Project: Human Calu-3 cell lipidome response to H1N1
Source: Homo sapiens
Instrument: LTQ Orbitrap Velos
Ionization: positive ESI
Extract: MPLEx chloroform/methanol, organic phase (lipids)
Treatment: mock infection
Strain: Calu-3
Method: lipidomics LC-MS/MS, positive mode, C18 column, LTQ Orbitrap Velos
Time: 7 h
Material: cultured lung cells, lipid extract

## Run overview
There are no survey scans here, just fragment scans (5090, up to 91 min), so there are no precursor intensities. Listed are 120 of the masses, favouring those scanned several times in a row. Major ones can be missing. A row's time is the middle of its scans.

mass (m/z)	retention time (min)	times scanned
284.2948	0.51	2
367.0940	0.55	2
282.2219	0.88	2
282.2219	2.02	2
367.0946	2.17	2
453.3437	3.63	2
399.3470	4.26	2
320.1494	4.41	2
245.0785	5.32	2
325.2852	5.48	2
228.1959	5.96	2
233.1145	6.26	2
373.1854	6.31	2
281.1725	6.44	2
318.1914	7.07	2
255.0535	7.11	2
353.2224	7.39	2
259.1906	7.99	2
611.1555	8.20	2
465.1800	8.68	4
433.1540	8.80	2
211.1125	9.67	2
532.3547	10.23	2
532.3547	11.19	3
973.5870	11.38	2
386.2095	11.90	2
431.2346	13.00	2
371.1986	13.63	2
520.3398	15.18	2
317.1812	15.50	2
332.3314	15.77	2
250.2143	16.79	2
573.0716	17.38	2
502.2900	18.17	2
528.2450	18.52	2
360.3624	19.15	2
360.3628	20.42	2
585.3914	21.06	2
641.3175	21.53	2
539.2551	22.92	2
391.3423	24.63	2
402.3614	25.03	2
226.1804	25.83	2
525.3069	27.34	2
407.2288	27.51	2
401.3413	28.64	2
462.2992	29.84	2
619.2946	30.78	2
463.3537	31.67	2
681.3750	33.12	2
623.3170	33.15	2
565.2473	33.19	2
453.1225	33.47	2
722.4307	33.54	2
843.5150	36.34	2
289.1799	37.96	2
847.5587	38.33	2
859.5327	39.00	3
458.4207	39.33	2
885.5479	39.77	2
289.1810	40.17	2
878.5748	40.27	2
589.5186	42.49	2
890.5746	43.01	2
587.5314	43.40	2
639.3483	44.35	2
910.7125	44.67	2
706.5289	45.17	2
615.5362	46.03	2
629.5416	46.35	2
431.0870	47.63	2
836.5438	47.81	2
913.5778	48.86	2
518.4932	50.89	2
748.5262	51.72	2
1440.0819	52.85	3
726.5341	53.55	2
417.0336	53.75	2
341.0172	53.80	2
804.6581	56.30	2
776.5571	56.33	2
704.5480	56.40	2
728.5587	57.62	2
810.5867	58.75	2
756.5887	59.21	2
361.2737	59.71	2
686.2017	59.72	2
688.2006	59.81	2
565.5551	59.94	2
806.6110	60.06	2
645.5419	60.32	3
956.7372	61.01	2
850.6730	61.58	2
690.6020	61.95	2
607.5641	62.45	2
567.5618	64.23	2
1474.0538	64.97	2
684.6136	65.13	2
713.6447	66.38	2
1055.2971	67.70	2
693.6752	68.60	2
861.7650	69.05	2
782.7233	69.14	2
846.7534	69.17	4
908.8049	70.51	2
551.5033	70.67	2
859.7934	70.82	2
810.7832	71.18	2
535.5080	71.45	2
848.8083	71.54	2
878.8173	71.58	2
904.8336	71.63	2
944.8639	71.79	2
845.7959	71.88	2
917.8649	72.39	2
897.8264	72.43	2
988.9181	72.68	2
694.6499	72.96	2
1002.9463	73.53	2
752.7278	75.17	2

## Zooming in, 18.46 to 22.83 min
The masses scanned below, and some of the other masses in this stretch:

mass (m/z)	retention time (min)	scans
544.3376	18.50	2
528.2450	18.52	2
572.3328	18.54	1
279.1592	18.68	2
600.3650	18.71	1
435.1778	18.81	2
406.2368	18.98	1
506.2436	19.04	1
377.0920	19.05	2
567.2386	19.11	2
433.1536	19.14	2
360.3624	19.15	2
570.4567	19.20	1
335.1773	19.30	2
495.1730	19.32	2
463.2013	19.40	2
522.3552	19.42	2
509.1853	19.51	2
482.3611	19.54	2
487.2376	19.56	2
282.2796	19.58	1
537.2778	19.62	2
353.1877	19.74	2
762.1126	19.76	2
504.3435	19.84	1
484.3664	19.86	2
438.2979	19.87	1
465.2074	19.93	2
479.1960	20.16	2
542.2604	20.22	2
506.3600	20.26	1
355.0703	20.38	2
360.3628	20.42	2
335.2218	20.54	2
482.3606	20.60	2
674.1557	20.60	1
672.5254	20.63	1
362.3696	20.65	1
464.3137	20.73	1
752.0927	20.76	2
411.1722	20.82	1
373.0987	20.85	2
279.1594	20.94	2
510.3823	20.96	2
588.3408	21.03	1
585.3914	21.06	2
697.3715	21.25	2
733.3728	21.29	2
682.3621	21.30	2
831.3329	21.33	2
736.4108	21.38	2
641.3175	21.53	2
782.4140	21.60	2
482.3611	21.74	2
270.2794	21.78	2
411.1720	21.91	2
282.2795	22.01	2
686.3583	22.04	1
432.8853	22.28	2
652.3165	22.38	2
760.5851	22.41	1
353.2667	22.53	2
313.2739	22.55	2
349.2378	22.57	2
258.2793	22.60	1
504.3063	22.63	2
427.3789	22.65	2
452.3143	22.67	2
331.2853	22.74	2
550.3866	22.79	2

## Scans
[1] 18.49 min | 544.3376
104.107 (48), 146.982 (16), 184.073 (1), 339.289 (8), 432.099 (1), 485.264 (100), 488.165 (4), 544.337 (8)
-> C26H52NNaO7P+; most likely C26H52NO7P as [M+Na]+. No structure assigned. Likely class: Glycerophospholipids.
Fragment ions: m/z 104.107 C5H14NO+ | m/z 146.982 C2H5NaO4P+ | m/z 339.289 C21H39O3+ | m/z 485.264 C23H43NaO7P+ (loss of C3H9N) | m/z 544.337 C26H52NNaO7P+ (precursor)

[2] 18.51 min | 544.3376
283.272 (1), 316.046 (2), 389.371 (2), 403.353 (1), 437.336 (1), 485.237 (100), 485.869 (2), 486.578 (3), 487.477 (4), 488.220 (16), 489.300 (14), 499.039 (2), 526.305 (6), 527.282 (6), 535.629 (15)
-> Ion formula C26H52NNaO7P+; adduct and structure open. A better scan would help confirm this. Much of the strong signal is not assigned to this ion.

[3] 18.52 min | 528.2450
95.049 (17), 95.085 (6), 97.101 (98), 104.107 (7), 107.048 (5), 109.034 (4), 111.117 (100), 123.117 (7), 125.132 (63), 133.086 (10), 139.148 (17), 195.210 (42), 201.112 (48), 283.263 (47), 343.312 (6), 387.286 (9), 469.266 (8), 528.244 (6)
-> Ranked ion formulas (unconfirmed): C25H38NO11+ 0.67. Assuming C25H38NO11+: fragments: 201.112 C10H17O4+, 195.210 C14H27+, 139.148 C10H19+, 133.086 C6H13O3+, 125.132 C9H17+, 123.117 C9H15+, 111.117 C8H15+, 107.048 C7H7O+, 97.101 C7H13+, 95.085 C7H11+, 95.049 C6H7O+.

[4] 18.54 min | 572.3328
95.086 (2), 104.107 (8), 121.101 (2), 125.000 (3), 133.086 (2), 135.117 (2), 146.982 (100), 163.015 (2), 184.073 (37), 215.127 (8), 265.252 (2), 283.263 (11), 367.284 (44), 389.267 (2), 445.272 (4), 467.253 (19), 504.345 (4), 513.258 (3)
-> C27H52NNaO8P+; most likely C27H52NO8P as [M+Na]+. No structure assigned. Likely class: Glycerophospholipids.
Structure candidates for C27H52NO8P [M+Na]+, most likely first: 0.10 CCCCCCCCC=CCCCCCCCC(=O)OCC(COP(=O)([O-])OCC[N+](C)(C)C)OC=O | 0.90 not listed
Fragment ions: m/z 104.107 C5H14NO+ | m/z 146.982 C2H5NaO4P+ | m/z 215.127 C11H19O4+ | m/z 283.263 C18H35O2+ | m/z 367.284 C22H39O4+ | m/z 445.272 C23H42O6P+ | m/z 467.253 C23H41NaO6P+

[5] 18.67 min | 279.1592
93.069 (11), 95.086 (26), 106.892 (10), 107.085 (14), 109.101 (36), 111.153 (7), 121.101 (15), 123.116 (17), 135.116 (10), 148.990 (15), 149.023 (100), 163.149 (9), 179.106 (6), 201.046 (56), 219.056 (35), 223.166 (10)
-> C16H23O4+; most likely C16H22O4 as [M+H]+. No structure assigned. Likely class: Benzene and substituted derivatives.
Fragment ions: m/z 95.086 C7H11+ | m/z 107.085 C8H11+ | m/z 109.101 C8H13+ | m/z 121.101 C9H13+ | m/z 123.116 C9H15+ | m/z 135.116 C10H15+ | m/z 149.023 C8H5O3+ | m/z 163.149 C12H19+ | m/z 179.106 C11H15O2+

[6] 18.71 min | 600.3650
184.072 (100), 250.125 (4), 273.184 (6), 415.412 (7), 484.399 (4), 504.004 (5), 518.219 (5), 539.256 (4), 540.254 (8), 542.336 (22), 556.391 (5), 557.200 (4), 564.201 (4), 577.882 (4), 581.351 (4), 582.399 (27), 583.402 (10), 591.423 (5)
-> Best ion formula, uncertain: C31H55NO8P+.

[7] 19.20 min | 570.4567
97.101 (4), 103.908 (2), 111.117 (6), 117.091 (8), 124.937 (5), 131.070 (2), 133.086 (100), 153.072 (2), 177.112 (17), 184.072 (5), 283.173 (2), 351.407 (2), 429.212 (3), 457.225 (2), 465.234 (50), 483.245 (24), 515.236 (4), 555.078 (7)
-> C29H64NO9+; most likely C29H60O9 as [M+NH4]+. No structure assigned. Likely class: Organooxygen compounds.
Structure candidates for C29H60O9 [M+NH4]+, most likely first: 0.33 CCCCCCCCCCCCCOCCOCCOCCOCCOCCOCCOCCOCCO | 0.15 CCCCCCCCCCCC(C)OCCOCCOCCOCCOCCOCCOCCOCCO | 0.05 CC(C)CCCCCCCCCCOCCOCCOCCOCCOCCOCCOCCOCCO | 0.47 not listed
Fragment ions: m/z 111.117 C8H15+ | m/z 117.091 C6H13O2+ | m/z 133.086 C6H13O3+ | m/z 177.112 C8H17O4+

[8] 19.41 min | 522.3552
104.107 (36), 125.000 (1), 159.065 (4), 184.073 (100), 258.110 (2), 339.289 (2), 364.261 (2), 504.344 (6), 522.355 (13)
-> Level 3: LPC 18:1 | C26H52NO7P | [M+H]+. Double-bond position and branching are not determined.
Fragment ions: m/z 104.107 C5H14NO+ | m/z 159.065 C7H11O4+ | m/z 184.073 C5H15NO4P+ | m/z 504.344 C26H51NO6P+ (loss of H2O) | m/z 522.355 C26H53NO7P+ (precursor)

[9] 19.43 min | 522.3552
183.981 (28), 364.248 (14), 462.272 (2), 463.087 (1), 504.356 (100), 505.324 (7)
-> Ion formula C26H53NO7P+; adduct and structure open. A better scan would help confirm this. Much of the strong signal is not assigned to this ion.

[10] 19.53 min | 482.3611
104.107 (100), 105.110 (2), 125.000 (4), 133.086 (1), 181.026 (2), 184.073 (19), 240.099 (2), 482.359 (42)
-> C24H52NO6P, seen as [M+H]+: LPC O-16:0. Could also be PC O-16:0. Class: ether lysophosphatidylcholine.
Fragment ions: m/z 104.107 C5H14NO+ | m/z 125.000 C2H6O4P+ | m/z 181.026 C5H10O5P+ | m/z 184.073 C5H15NO4P+ | m/z 240.099 C8H19NO5P+ | m/z 482.359 C24H53NO6P+ (precursor)

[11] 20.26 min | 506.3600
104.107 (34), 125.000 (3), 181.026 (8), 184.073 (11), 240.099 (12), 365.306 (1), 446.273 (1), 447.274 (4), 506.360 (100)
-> [M+H]+ of LPC O-18:2, C26H52NO6P.
Fragment ions: m/z 104.107 C5H14NO+ | m/z 125.000 C2H6O4P+ | m/z 181.026 C5H10O5P+ | m/z 184.073 C5H15NO4P+ | m/z 240.099 C8H19NO5P+ | m/z 506.360 C26H53NO6P+ (precursor)

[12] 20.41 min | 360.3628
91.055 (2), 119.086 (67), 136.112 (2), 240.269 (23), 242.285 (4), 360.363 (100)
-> Ion formula C25H46N+; adduct and structure open. Likely class: Benzene and substituted derivatives.
Fragment ions: m/z 119.086 C9H11+ | m/z 240.269 C16H34N+ | m/z 242.285 C16H36N+ | m/z 360.363 C25H46N+ (precursor)

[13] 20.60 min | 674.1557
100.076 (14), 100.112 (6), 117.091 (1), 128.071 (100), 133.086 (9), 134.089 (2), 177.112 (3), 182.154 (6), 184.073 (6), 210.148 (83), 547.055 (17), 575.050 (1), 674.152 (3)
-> Formula only (level 4): ion C27H32NO19+; adduct uncertain.
Fragment ions: m/z 133.086 C6H13O3+ | m/z 182.154 C11H20NO+ | m/z 210.148 C12H20NO2+ | m/z 547.055 C20H19O18+ | m/z 674.152 C27H32NO19+ (precursor)

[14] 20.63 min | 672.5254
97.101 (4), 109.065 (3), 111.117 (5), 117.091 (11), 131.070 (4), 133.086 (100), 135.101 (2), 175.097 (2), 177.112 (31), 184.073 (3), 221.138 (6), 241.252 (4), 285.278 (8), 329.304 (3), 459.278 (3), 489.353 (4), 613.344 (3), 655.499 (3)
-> C34H74NO11+; most likely C34H70O11 as [M+NH4]+. No structure assigned.
Structure candidates for C34H70O11 [M+NH4]+, most likely first: 0.49 CCCCCCCCCCCCCCOCCOCCOCCOCCOCCOCCOCCOCCOCCOCCO | 0.51 not listed
Fragment ions: m/z 97.101 C7H13+ | m/z 111.117 C8H15+ | m/z 117.091 C6H13O2+ | m/z 133.086 C6H13O3+ | m/z 177.112 C8H17O4+ | m/z 221.138 C10H21O5+ | m/z 241.252 C16H33O+ | m/z 285.278 C18H37O2+

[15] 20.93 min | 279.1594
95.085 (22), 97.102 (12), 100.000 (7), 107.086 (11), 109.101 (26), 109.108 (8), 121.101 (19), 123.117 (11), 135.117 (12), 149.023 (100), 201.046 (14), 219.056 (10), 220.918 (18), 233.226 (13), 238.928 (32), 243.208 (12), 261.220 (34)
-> C16H23O4+; most likely C16H22O4 as [M+H]+. No structure assigned.
Fragment ions: m/z 95.085 C7H11+ | m/z 97.102 C7H13+ | m/z 107.086 C8H11+ | m/z 109.101 C8H13+ | m/z 121.101 C9H13+ | m/z 123.117 C9H15+ | m/z 135.117 C10H15+ | m/z 149.023 C8H5O3+

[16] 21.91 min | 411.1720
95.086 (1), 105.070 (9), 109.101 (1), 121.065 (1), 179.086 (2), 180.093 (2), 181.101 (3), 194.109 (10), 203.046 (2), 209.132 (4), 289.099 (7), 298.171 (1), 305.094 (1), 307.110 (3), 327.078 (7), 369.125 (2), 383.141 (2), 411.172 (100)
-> C24H28O4P+; most likely C24H27O4P as [M+H]+. No structure assigned. Likely class: Organic phosphoric acids and derivatives.
Fragment ions: m/z 95.086 C7H11+ | m/z 105.070 C8H9+ | m/z 109.101 C8H13+ | m/z 121.065 C8H9O+ | m/z 179.086 C14H11+ | m/z 180.093 C14H12+• | m/z 181.101 C14H13+ | m/z 194.109 C15H14+• | m/z 203.046 C8H12O4P+ | m/z 209.132 C16H17+ | m/z 289.099 C16H18O3P+ | m/z 298.171 C23H22+• | m/z 305.094 C16H18O4P+ | m/z 307.110 C16H20O4P+ | m/z 327.078 C18H16O4P+ (loss of C6H12) | m/z 369.125 C21H22O4P+ (loss of C3H6) | m/z 383.141 C22H24O4P+ (loss of C2H4) | m/z 411.172 C24H28O4P+ (precursor)

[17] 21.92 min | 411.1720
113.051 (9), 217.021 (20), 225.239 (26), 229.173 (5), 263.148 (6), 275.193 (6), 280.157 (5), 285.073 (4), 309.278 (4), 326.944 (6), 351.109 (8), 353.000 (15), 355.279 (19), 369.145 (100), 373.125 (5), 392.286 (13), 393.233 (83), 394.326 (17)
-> Ion formula C24H28O4P+; adduct and structure open. A better scan would help confirm this.

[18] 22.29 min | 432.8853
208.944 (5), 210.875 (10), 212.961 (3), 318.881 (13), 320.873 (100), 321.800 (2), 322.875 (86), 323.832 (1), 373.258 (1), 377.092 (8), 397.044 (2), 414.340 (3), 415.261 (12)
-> Likely inorganic or metal-containing ion.

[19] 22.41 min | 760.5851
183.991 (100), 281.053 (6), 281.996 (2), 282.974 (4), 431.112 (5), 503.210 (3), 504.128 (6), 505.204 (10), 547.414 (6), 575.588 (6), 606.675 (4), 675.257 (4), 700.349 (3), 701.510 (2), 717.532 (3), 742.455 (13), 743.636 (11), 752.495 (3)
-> Ion formula C42H83NO8P+; adduct and structure open.
Fragment ions: m/z 183.991 C7H5O4P+• | m/z 547.414 C30H60O6P+

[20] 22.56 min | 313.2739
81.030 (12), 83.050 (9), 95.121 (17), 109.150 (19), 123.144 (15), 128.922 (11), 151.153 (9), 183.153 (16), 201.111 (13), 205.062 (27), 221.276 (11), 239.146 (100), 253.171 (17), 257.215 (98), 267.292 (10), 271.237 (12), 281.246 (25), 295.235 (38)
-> Ion formula C19H37O3+; adduct and structure open. A better scan would help confirm this.

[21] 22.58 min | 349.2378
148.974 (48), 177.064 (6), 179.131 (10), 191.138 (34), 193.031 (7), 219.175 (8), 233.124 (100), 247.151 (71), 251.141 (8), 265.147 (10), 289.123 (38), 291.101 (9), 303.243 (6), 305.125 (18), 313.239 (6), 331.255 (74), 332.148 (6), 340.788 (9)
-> Ion formula C21H33O4+; adduct and structure open. A better scan would help confirm this. Much of the strong signal is not assigned to this ion.

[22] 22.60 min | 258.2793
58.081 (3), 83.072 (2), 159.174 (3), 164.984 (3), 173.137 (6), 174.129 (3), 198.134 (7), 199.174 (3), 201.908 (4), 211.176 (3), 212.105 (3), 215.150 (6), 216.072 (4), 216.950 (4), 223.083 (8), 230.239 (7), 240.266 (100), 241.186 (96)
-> Best ion formula, uncertain: C16H36NO+.

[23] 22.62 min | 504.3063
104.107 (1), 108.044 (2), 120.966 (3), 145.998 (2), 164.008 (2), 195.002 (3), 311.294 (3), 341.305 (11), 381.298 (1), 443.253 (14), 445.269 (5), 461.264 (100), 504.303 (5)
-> C23H48NO7P, seen as [M+Na]+: LPE 18:0.
Fragment ions: m/z 104.107 C5H14NO+ | m/z 145.998 C2H6NNaO3P+ | m/z 164.008 C2H8NNaO4P+ | m/z 195.002 C3H9NaO6P+ | m/z 341.305 C21H41O3+ | m/z 381.298 C21H42NaO4+ | m/z 443.253 C21H41NaO6P+ (loss of C2H7NO) | m/z 445.269 C21H43NaO6P+ (loss of C2H5NO) | m/z 461.264 C21H43NaO7P+ (loss of C2H5N) | m/z 504.303 C23H48NNaO7P+ (precursor)

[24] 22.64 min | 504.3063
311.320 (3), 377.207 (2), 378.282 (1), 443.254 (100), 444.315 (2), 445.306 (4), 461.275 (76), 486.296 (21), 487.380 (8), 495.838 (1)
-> Likely the lipid LPE 18:0 (C23H48NO7P, [M+Na]+). A better scan would help confirm this.
Fragment ions: m/z 443.254 C21H41NaO6P+ (loss of C2H7NO) | m/z 486.296 C23H46NNaO6P+ (loss of H2O)

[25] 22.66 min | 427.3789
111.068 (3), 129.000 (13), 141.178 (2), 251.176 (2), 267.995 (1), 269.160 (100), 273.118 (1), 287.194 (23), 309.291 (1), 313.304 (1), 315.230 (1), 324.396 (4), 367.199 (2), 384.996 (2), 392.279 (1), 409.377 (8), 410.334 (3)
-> Ion formula C26H51O4+; adduct and structure open. A better scan would help confirm this. Much of the strong signal is not assigned to this ion.

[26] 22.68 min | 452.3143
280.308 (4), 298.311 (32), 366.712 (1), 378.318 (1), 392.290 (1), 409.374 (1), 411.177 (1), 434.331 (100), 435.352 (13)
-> Ion formula C22H47NO6P+; adduct and structure open. A better scan would help confirm this. Much of the strong signal is not assigned to this ion.

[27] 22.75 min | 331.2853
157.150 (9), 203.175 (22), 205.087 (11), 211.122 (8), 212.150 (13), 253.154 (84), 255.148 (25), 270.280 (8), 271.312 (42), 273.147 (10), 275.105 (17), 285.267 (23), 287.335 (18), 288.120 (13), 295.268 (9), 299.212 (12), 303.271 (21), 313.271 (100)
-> Best ion formula, uncertain: C19H39O4+. A better scan would help confirm this. Much of the strong signal is not assigned to this ion.

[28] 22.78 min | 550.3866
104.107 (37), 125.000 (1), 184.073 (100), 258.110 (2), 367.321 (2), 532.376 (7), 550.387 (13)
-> [M+H]+ of LPC 20:1, C28H56NO7P (rule-based lipid annotation). Double-bond position and branching are not determined.
Fragment ions: m/z 104.107 C5H14NO+ | m/z 184.073 C5H15NO4P+ | m/z 532.376 C28H55NO6P+ (loss of H2O) | m/z 550.387 C28H57NO7P+ (precursor)

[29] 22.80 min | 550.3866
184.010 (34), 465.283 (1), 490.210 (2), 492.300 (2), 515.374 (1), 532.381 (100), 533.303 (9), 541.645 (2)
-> Best ion formula, uncertain: C28H57NO7P+. A better scan would help confirm this.

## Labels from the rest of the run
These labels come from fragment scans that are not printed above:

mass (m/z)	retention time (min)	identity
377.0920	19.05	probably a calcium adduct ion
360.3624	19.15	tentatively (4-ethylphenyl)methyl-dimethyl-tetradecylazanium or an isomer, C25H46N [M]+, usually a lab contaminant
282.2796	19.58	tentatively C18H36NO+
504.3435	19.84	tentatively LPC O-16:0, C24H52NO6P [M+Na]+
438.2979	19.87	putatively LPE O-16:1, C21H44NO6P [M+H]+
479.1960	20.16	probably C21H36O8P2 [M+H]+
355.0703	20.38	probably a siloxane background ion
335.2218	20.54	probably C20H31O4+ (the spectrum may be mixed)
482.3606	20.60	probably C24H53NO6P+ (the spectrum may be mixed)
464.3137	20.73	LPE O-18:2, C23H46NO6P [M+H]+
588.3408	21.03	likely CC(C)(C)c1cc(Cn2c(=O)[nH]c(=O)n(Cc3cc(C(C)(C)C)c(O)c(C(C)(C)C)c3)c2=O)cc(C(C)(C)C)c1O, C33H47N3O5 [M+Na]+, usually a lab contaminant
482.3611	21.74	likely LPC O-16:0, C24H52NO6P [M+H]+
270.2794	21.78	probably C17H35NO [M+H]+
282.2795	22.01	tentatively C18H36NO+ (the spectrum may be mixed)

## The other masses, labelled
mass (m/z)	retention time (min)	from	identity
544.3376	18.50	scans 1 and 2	probably C26H52NO7P [M+Na]+
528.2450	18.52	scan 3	unknown
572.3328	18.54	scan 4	probably C27H52NO8P [M+Na]+
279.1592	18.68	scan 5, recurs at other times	probably C16H22O4 [M+H]+ (perhaps background, or a peak's tail)
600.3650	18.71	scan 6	tentatively C31H55NO8P+
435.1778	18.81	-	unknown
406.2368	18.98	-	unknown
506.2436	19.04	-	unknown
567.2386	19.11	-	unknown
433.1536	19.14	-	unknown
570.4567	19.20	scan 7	probably C29H60O9 [M+NH4]+
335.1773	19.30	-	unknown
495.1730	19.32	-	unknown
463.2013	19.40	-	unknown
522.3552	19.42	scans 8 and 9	LPC 18:1, C26H52NO7P [M+H]+
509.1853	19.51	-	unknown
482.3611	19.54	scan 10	putatively LPC O-16:0 or an isomer, C24H52NO6P [M+H]+
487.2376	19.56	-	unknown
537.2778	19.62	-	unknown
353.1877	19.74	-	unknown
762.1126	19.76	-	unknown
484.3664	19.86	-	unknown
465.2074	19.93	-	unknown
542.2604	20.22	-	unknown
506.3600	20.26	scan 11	LPC O-18:2, C26H52NO6P [M+H]+
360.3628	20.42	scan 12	C25H46N+
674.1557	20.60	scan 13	C27H32NO19+
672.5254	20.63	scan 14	probably C34H70O11 [M+NH4]+
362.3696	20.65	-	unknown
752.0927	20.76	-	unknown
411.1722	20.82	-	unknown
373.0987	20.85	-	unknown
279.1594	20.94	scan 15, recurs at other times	probably C16H22O4 [M+H]+ (perhaps background, or a peak's tail)
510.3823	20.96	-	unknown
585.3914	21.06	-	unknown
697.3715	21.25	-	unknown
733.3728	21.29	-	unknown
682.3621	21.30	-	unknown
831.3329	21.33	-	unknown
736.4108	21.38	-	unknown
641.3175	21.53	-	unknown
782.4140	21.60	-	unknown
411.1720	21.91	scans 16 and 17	probably C24H27O4P [M+H]+
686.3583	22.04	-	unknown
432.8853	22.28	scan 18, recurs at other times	probably an inorganic or metal-containing ion (perhaps background, or a peak's tail)
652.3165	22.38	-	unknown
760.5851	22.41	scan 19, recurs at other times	C42H83NO8P+ (perhaps background, or a peak's tail)
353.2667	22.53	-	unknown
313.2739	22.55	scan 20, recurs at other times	probably C19H37O3+ (perhaps background, or a peak's tail)
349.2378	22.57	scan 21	probably C21H33O4+ (the spectrum may be mixed)
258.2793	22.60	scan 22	tentatively C16H36NO+
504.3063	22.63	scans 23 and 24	putatively LPE 18:0, C23H48NO7P [M+Na]+
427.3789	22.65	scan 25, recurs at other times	probably C26H51O4+ (the spectrum may be mixed) (perhaps background, or a peak's tail)
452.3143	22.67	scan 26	probably C22H47NO6P+ (the spectrum may be mixed)
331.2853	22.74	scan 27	tentatively C19H39O4+ (the spectrum may be mixed)
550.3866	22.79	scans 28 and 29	LPC 20:1, C28H56NO7P [M+H]+